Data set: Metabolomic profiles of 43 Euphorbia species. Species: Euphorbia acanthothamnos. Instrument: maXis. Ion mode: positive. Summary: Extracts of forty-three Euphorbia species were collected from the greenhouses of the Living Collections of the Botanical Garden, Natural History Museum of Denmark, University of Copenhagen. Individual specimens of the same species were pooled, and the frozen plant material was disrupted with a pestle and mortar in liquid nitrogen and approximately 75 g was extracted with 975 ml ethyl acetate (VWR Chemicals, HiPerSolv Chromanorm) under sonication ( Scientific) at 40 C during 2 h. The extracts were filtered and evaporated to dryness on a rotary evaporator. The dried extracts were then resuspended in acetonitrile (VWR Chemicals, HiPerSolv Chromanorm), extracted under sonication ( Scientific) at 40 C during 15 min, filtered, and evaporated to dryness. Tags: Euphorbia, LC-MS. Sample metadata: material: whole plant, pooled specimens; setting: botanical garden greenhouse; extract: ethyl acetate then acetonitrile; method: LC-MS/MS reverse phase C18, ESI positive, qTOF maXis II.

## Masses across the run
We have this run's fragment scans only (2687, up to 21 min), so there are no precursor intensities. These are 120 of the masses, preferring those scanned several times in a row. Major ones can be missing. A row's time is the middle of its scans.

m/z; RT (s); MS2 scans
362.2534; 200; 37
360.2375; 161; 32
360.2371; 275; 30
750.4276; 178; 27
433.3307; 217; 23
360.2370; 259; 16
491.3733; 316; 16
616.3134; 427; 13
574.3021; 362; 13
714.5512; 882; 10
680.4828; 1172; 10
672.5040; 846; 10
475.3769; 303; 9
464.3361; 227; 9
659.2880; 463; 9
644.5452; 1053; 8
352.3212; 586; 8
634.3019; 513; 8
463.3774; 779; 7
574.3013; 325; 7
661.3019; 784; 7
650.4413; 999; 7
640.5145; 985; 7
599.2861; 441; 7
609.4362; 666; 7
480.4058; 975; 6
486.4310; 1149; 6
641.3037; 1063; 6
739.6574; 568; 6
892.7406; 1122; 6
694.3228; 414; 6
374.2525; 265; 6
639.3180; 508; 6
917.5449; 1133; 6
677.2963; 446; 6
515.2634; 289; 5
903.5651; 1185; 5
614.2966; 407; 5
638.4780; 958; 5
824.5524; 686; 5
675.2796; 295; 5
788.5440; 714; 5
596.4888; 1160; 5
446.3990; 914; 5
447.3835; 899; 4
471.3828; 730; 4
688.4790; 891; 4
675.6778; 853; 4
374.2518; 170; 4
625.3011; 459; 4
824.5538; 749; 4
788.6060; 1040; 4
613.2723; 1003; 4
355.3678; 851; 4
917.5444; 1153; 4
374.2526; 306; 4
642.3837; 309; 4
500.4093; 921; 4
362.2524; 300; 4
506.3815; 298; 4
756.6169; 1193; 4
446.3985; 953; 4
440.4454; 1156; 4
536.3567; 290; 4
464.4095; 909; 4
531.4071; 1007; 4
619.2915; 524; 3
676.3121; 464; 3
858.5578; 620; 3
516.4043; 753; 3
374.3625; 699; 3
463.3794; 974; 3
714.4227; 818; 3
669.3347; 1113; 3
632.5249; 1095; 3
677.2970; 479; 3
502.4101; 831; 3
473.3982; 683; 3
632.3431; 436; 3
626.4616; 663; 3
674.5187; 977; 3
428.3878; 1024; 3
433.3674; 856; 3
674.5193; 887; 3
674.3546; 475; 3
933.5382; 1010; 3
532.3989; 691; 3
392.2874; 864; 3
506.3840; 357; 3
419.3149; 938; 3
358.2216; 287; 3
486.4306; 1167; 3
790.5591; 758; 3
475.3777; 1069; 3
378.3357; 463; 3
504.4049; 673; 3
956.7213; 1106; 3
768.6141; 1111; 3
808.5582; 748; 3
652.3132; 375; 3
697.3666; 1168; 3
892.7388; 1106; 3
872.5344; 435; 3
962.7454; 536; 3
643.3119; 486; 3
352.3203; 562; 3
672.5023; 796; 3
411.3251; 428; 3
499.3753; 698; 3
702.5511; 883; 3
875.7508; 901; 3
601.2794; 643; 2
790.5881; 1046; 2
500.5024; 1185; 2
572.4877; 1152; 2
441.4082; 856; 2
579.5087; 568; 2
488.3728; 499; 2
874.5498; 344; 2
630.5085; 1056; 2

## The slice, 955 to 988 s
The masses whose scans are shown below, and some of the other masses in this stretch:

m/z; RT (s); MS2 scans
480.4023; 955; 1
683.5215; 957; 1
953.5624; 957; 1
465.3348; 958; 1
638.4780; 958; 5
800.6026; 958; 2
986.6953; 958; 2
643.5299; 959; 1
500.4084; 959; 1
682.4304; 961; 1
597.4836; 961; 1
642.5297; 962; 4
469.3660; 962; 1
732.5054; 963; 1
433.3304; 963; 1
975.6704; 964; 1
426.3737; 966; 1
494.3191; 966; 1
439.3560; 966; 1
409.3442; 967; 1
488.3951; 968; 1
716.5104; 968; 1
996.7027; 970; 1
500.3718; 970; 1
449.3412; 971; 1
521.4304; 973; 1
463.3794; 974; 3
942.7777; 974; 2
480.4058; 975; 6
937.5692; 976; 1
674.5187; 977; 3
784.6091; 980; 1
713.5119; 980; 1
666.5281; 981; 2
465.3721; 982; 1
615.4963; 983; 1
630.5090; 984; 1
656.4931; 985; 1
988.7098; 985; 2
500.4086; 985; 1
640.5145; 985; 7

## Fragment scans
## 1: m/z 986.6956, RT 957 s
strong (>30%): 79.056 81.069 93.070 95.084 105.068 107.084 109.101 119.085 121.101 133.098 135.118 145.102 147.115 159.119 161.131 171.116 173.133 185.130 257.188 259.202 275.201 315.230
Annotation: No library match. No formula scored well. Low-mass fragments fit 171.116 C13H15+, 147.115 C11H15+, 119.085 C9H11+, 109.101 C8H13+, 81.069 C6H9+.

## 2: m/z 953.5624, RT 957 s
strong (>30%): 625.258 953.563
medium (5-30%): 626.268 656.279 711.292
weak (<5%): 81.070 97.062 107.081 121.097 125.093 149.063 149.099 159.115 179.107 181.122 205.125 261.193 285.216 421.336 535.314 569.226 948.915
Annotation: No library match. No formula scored well. Low-mass fragments fit 159.115 C12H15+, 107.081 C3H11N2O2+.

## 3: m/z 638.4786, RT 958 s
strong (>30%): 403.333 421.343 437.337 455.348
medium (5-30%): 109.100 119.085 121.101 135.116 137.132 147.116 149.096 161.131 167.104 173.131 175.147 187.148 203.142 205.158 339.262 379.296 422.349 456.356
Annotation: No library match. No formula scored well. Low-mass fragments fit 173.131 C13H17+, 147.116 C11H15+, 137.132 C10H17+, 135.116 C10H15+, 119.085 C9H11+, 109.100 C8H13+.

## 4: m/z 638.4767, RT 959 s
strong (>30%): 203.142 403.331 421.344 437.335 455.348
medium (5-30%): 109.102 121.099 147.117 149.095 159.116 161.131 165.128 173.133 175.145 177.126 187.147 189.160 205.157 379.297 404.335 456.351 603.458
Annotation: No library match. No formula scored well. Low-mass fragments fit 159.116 C12H15+, 149.095 C10H13O+.

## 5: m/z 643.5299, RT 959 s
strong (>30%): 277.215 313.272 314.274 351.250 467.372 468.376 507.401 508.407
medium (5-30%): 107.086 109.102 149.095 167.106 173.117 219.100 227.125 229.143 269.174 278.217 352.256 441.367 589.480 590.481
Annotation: C37H72NO7+; most likely C37H68O7 as [M+NH4]+. No structure assigned. The selected precursor is its M+1 isotope peak.

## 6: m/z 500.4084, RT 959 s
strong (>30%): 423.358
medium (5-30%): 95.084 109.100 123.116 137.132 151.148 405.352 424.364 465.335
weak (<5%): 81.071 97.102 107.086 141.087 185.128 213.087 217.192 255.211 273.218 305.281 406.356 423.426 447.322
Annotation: C32H54NO3+; most likely C32H50O3 as [M+NH4]+. No structure assigned. This scan alone may not settle the call.
Annotated peaks:
- 109.100 C8H13+
- 123.116 C9H15+
- 137.132 C10H17+
- 151.148 C11H19+
- 273.218 C19H29O+
- 423.358 C30H47O+ (loss of C2H7NO2)

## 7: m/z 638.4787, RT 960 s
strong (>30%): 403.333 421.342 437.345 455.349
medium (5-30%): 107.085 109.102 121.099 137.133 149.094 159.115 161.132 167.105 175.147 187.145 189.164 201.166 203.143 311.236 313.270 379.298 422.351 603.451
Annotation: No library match. No formula scored well. Low-mass fragments fit 107.085 C8H11+.

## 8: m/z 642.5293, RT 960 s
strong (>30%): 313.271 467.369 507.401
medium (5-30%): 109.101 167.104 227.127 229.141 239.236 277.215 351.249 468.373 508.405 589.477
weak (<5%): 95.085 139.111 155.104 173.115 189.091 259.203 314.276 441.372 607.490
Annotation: C37H72NO7+; most likely C37H68O7 as [M+NH4]+. No structure assigned.
Annotated peaks:
- 95.085 C7H11+
- 109.101 C8H13+
- 139.111 C9H15O+
- 173.115 C9H17O3+
- 189.091 C12H13O2+
- 227.127 C12H19O4+
- 239.236 C16H31O+
- 259.203 C18H27O+
- 277.215 C18H29O2+
- 313.271 C19H37O3+
- 351.249 C21H35O4+
- 467.369 C28H51O5+ (loss of C9H21NO2)
- 589.477 C37H65O5+ (loss of 2 H2O + NH3)
- 607.490 C37H67O6+ (loss of H2O + NH3)

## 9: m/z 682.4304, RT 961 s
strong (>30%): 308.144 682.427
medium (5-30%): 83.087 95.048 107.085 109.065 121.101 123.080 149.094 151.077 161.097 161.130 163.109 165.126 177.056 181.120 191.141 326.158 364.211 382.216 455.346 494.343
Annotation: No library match. No formula scored well. Low-mass fragments fit 165.126 C11H17O+, 123.080 C8H11O+, 107.085 C8H11+.

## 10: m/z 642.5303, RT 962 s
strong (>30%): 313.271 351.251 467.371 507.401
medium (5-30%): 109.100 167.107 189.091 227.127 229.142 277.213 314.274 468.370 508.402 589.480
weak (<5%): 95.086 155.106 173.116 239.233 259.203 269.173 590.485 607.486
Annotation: Ion formula probably C37H72NO7+.
Annotated peaks:
- 95.086 C7H11+
- 109.100 C8H13+
- 155.106 C9H15O2+
- 173.116 C9H17O3+
- 189.091 C12H13O2+
- 227.127 C12H19O4+
- 229.142 C12H21O4+
- 259.203 C18H27O+
- 313.271 C19H37O3+
- 351.251 C21H35O4+
- 467.371 C28H51O5+ (loss of C9H21NO2)
- 589.480 C37H65O5+ (loss of 2 H2O + NH3)

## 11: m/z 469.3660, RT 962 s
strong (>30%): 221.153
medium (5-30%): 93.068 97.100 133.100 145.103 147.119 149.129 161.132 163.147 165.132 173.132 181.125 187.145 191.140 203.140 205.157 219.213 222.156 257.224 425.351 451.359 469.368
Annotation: Ion formula probably C31H49O3+.

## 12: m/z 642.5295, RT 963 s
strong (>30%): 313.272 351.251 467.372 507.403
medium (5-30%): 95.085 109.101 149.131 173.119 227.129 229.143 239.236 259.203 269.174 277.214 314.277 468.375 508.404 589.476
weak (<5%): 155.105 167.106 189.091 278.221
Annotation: Ion formula probably C37H72NO7+.
Annotated peaks:
- 95.085 C7H11+
- 109.101 C8H13+
- 149.131 C11H17+
- 155.105 C9H15O2+
- 227.129 C15H17NO+•
- 229.143 C12H21O4+
- 239.236 C16H31O+
- 259.203 C18H27O+
- 269.174 C15H25O4+
- 277.214 C18H29O2+
- 313.272 C19H37O3+
- 351.251 C21H35O4+
- 467.372 C28H51O5+ (loss of C9H21NO2)
- 589.476 C37H65O5+ (loss of 2 H2O + NH3)

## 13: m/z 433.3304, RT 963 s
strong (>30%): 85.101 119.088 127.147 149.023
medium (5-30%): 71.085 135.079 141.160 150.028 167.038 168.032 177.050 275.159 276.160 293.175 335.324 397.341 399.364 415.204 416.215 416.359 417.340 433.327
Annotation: The ion is C27H45O4+.
Annotated peaks:
- 71.085 C5H11+
- 85.101 C6H13+
- 127.147 C9H19+
- 135.079 C9H11O+
- 149.023 C8H5O3+
- 433.327 C27H45O4+ (precursor)

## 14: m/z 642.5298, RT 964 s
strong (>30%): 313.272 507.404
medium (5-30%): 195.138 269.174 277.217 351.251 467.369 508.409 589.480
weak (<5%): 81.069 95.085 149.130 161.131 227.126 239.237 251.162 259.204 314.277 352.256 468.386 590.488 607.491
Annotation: C37H72NO7+; most likely C37H68O7 as [M+NH4]+. No structure assigned.

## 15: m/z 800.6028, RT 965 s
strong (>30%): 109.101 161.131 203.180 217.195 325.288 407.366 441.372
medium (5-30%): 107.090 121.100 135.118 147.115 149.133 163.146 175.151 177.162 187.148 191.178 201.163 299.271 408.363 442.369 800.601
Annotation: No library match. No formula scored well.

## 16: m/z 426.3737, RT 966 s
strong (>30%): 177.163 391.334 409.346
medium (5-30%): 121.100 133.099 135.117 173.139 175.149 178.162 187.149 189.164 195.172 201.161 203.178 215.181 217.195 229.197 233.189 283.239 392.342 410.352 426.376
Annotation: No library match. No formula scored well. Mass differences fit NH3 to 409.346, H2O + NH3 to 391.334.

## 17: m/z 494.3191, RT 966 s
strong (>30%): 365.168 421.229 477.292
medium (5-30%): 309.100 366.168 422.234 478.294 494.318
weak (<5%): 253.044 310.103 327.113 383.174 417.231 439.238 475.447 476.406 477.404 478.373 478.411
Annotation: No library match. Ranked ion formulas (unconfirmed): C35H41FN+ 0.12.

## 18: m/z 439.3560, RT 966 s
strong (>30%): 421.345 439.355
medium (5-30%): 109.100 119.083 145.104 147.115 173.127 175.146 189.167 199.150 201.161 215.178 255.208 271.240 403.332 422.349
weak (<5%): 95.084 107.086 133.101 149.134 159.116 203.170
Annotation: The ion is C30H47O2+.
Annotated peaks:
- 95.084 C7H11+
- 109.100 C8H13+
- 133.101 C10H13+
- 159.116 C12H15+
- 175.146 C13H19+
- 215.178 C16H23+
- 255.208 C19H27+ (loss of C11H20O2)
- 271.240 C20H31+ (loss of C10H16O2)
- 403.332 C30H43+ (loss of 2 H2O)
- 421.345 C30H45O+ (loss of H2O)
- 439.355 C30H47O2+ (precursor)

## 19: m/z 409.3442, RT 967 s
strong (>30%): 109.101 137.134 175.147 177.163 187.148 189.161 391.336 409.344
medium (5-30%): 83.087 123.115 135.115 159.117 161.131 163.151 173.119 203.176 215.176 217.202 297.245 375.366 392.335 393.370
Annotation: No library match. No formula scored well. Low-mass fragments fit 109.101 C8H13+.

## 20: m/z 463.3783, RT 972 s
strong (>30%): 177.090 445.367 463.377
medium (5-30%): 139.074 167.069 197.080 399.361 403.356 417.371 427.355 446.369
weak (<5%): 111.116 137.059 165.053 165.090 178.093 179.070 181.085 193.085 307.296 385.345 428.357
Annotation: The ion is C29H51O4+.
Annotated peaks:
- 137.059 C8H9O2+
- 139.074 C8H11O2+
- 165.090 C10H13O2+
- 167.069 C9H11O3+
- 177.090 C11H13O2+
- 181.085 C10H13O3+
- 197.080 C10H13O4+
- 307.296 C21H39O+ (loss of C8H12O3)
- 399.361 C28H47O+ (loss of CH2O2 + H2O)
- 403.356 C27H47O2+ (loss of C2H4O2)
- 417.371 C28H49O2+ (loss of CH2O2)
- 427.355 C29H47O2+ (loss of 2 H2O)
- 445.367 C29H49O3+ (loss of H2O)
- 463.377 C29H51O4+ (precursor)

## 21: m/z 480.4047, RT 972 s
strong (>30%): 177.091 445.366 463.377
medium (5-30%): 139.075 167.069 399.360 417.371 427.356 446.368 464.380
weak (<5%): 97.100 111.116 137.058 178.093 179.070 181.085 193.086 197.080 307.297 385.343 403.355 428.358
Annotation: C29H54NO4+; most likely C29H50O4 as [M+NH4]+. No structure assigned.

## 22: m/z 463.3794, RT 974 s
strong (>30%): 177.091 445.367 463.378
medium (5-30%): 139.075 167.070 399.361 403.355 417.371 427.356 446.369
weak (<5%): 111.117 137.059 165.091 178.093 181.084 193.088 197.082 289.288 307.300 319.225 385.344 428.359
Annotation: Appears at about the same time as scan 21, and the two masses fit one molecule, C29H50O4, as [M+NH4]+ there and [M+H]+ here. So this ion is probably C29H51O4+.

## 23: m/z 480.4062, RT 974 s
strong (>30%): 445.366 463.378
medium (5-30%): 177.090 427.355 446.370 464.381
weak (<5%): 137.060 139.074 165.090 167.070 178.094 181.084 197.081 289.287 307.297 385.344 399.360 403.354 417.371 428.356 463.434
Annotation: C29H54NO4+; most likely C29H50O4 as [M+NH4]+. No structure assigned.

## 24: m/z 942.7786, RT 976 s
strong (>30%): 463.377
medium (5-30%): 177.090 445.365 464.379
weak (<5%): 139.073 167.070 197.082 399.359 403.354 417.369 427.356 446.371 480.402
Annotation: Appears at about the same time as scan 21, and together they fit one molecule, C29H50O4, as [M+NH4]+ there and [2M+NH4]+ here. That would make the ion C58H104NO8+.
Annotated peaks:
- 177.090 C11H13O2+
- 445.365 C29H49O3+
- 463.377 C32H49NO+•

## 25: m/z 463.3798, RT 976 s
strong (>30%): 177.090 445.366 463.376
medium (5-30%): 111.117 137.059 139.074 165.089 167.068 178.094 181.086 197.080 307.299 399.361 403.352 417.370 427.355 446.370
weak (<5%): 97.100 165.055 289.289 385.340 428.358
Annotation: Appears at about the same time as scan 21, and the two masses fit one molecule, C29H50O4, as [M+NH4]+ there and [M+H]+ here. So this ion is probably C29H51O4+.
Annotated peaks:
- 97.100 C7H13+
- 111.117 C8H15+
- 137.059 C8H9O2+
- 139.074 C8H11O2+
- 165.089 C10H13O2+
- 167.068 C9H11O3+
- 177.090 C11H13O2+
- 181.086 C10H13O3+
- 197.080 C10H13O4+
- 307.299 C21H39O+ (loss of C8H12O3)
- 399.361 C28H47O+ (loss of CH2O2 + H2O)
- 417.370 C28H49O2+ (loss of CH2O2)
- 427.355 C29H47O2+ (loss of 2 H2O)
- 445.366 C29H49O3+ (loss of H2O)
- 463.376 C29H51O4+ (precursor)
Structure candidates for C29H50O4 [M+H]+, most likely first:
- CC1=C(C)C(=O)C2(CCC(C)(O)CCCC(C)CCCC(C)CCCC(C)C)OC2(C)C1=O (12%)
- Alpha-Tocospiro A, CC(=O)C1(O)C(C)=C(C)C(=O)C12CCC(C)(CCCC(C)CCCC(C)CCCC(C)C)O2 (11%)
- CC1=C(CCC(C)(O)CCCC(C)CCCC(C)CCCC(C)C)C(=O)C2(C)OC2(C)C1=O (11%)
- CC(=O)C12OC(C)(CCCC(C)CCCC(C)CCCC(C)C)CCC1(O)C(=O)C(C)=C2C (5%)
- CC1=C2CCC(C)(CCCC(C)CCCC(C)CCCC(C)C)OC23OC3(C)C(C)(O)C1=O (3%)
- other (58%)

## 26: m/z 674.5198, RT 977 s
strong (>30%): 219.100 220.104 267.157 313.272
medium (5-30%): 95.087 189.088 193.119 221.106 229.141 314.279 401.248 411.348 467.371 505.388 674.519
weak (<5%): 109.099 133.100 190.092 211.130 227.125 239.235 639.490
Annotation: C37H72NO9+; most likely C37H68O9 as [M+NH4]+. No structure assigned. Class: Glycerolipids. This scan alone may not settle the call.
Annotated peaks:
- 219.100 C13H15O3+
- 229.141 C12H21O4+
- 239.235 C16H31O+
- 267.157 C15H23O4+
- 313.272 C19H37O3+
- 467.371 C28H51O5+
- 674.519 C37H72NO9+ (precursor)

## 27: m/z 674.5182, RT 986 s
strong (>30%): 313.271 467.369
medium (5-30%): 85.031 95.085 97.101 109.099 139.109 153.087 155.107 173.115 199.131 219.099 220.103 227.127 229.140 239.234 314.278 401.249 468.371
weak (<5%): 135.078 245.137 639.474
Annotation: C37H72NO9+; most likely C37H68O9 as [M+NH4]+. No structure assigned. Class: Glycerolipids.
Annotated peaks:
- 95.085 C7H11+
- 97.101 C7H13+
- 199.131 C11H19O3+
- 227.127 C12H19O4+
- 239.234 C16H31O+
- 245.137 C12H21O5+
- 313.271 C19H37O3+
- 401.249 C21H37O7+
- 467.369 C28H51O5+

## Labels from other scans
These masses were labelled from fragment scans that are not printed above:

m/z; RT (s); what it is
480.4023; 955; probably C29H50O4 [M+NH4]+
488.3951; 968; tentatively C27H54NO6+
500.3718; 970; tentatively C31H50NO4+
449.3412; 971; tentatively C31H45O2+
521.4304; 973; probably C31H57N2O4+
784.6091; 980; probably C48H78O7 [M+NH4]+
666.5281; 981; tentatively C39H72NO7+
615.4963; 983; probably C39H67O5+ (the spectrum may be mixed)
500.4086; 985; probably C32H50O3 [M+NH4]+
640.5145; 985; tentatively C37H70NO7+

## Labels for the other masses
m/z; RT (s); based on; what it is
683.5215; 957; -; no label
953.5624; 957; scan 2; no label
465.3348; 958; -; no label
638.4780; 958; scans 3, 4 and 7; no label
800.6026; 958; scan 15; no label
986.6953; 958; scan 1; no label
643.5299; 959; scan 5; perhaps an isotope peak of C37H72NO7+
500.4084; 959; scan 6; probably C32H50O3 [M+NH4]+
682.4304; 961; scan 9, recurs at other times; no label (perhaps background, or a peak's tail)
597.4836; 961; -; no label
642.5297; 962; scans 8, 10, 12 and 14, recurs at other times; probably C37H68O7 [M+NH4]+ (perhaps background, or a peak's tail)
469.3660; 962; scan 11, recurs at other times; tentatively C31H49O3+ (perhaps background, or a peak's tail)
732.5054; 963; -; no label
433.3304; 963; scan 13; C27H45O4+
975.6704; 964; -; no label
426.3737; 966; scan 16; no label
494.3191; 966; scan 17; no label
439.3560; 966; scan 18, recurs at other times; C30H47O2+ (perhaps background, or a peak's tail)
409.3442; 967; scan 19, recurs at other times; no label (perhaps background, or a peak's tail)
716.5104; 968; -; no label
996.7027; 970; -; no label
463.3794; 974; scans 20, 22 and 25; probably C29H50O4 [M+H]+
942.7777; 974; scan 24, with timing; probably [2M+NH4]+ of the molecule that gives 463.3794 (C29H50O4)
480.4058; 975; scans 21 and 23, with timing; probably [M+NH4]+ of the molecule that gives 463.3794 (C29H50O4)
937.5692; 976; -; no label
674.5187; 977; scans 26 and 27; probably C37H68O9 [M+NH4]+
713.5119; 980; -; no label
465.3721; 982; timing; probably [M+H-H2O]+ of the molecule that gives 500.4086 (C32H50O3)
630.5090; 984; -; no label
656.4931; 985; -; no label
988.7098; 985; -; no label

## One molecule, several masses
- At 974 s, 3 masses probably come from one molecule, C29H50O4: 463.3794 [M+H]+, 480.4058 [M+NH4]+ and 942.7777 [2M+NH4]+.
- At 985 s, 2 masses probably come from one molecule, C32H50O3: 500.4086 [M+NH4]+ and 465.3721 [M+H-H2O]+.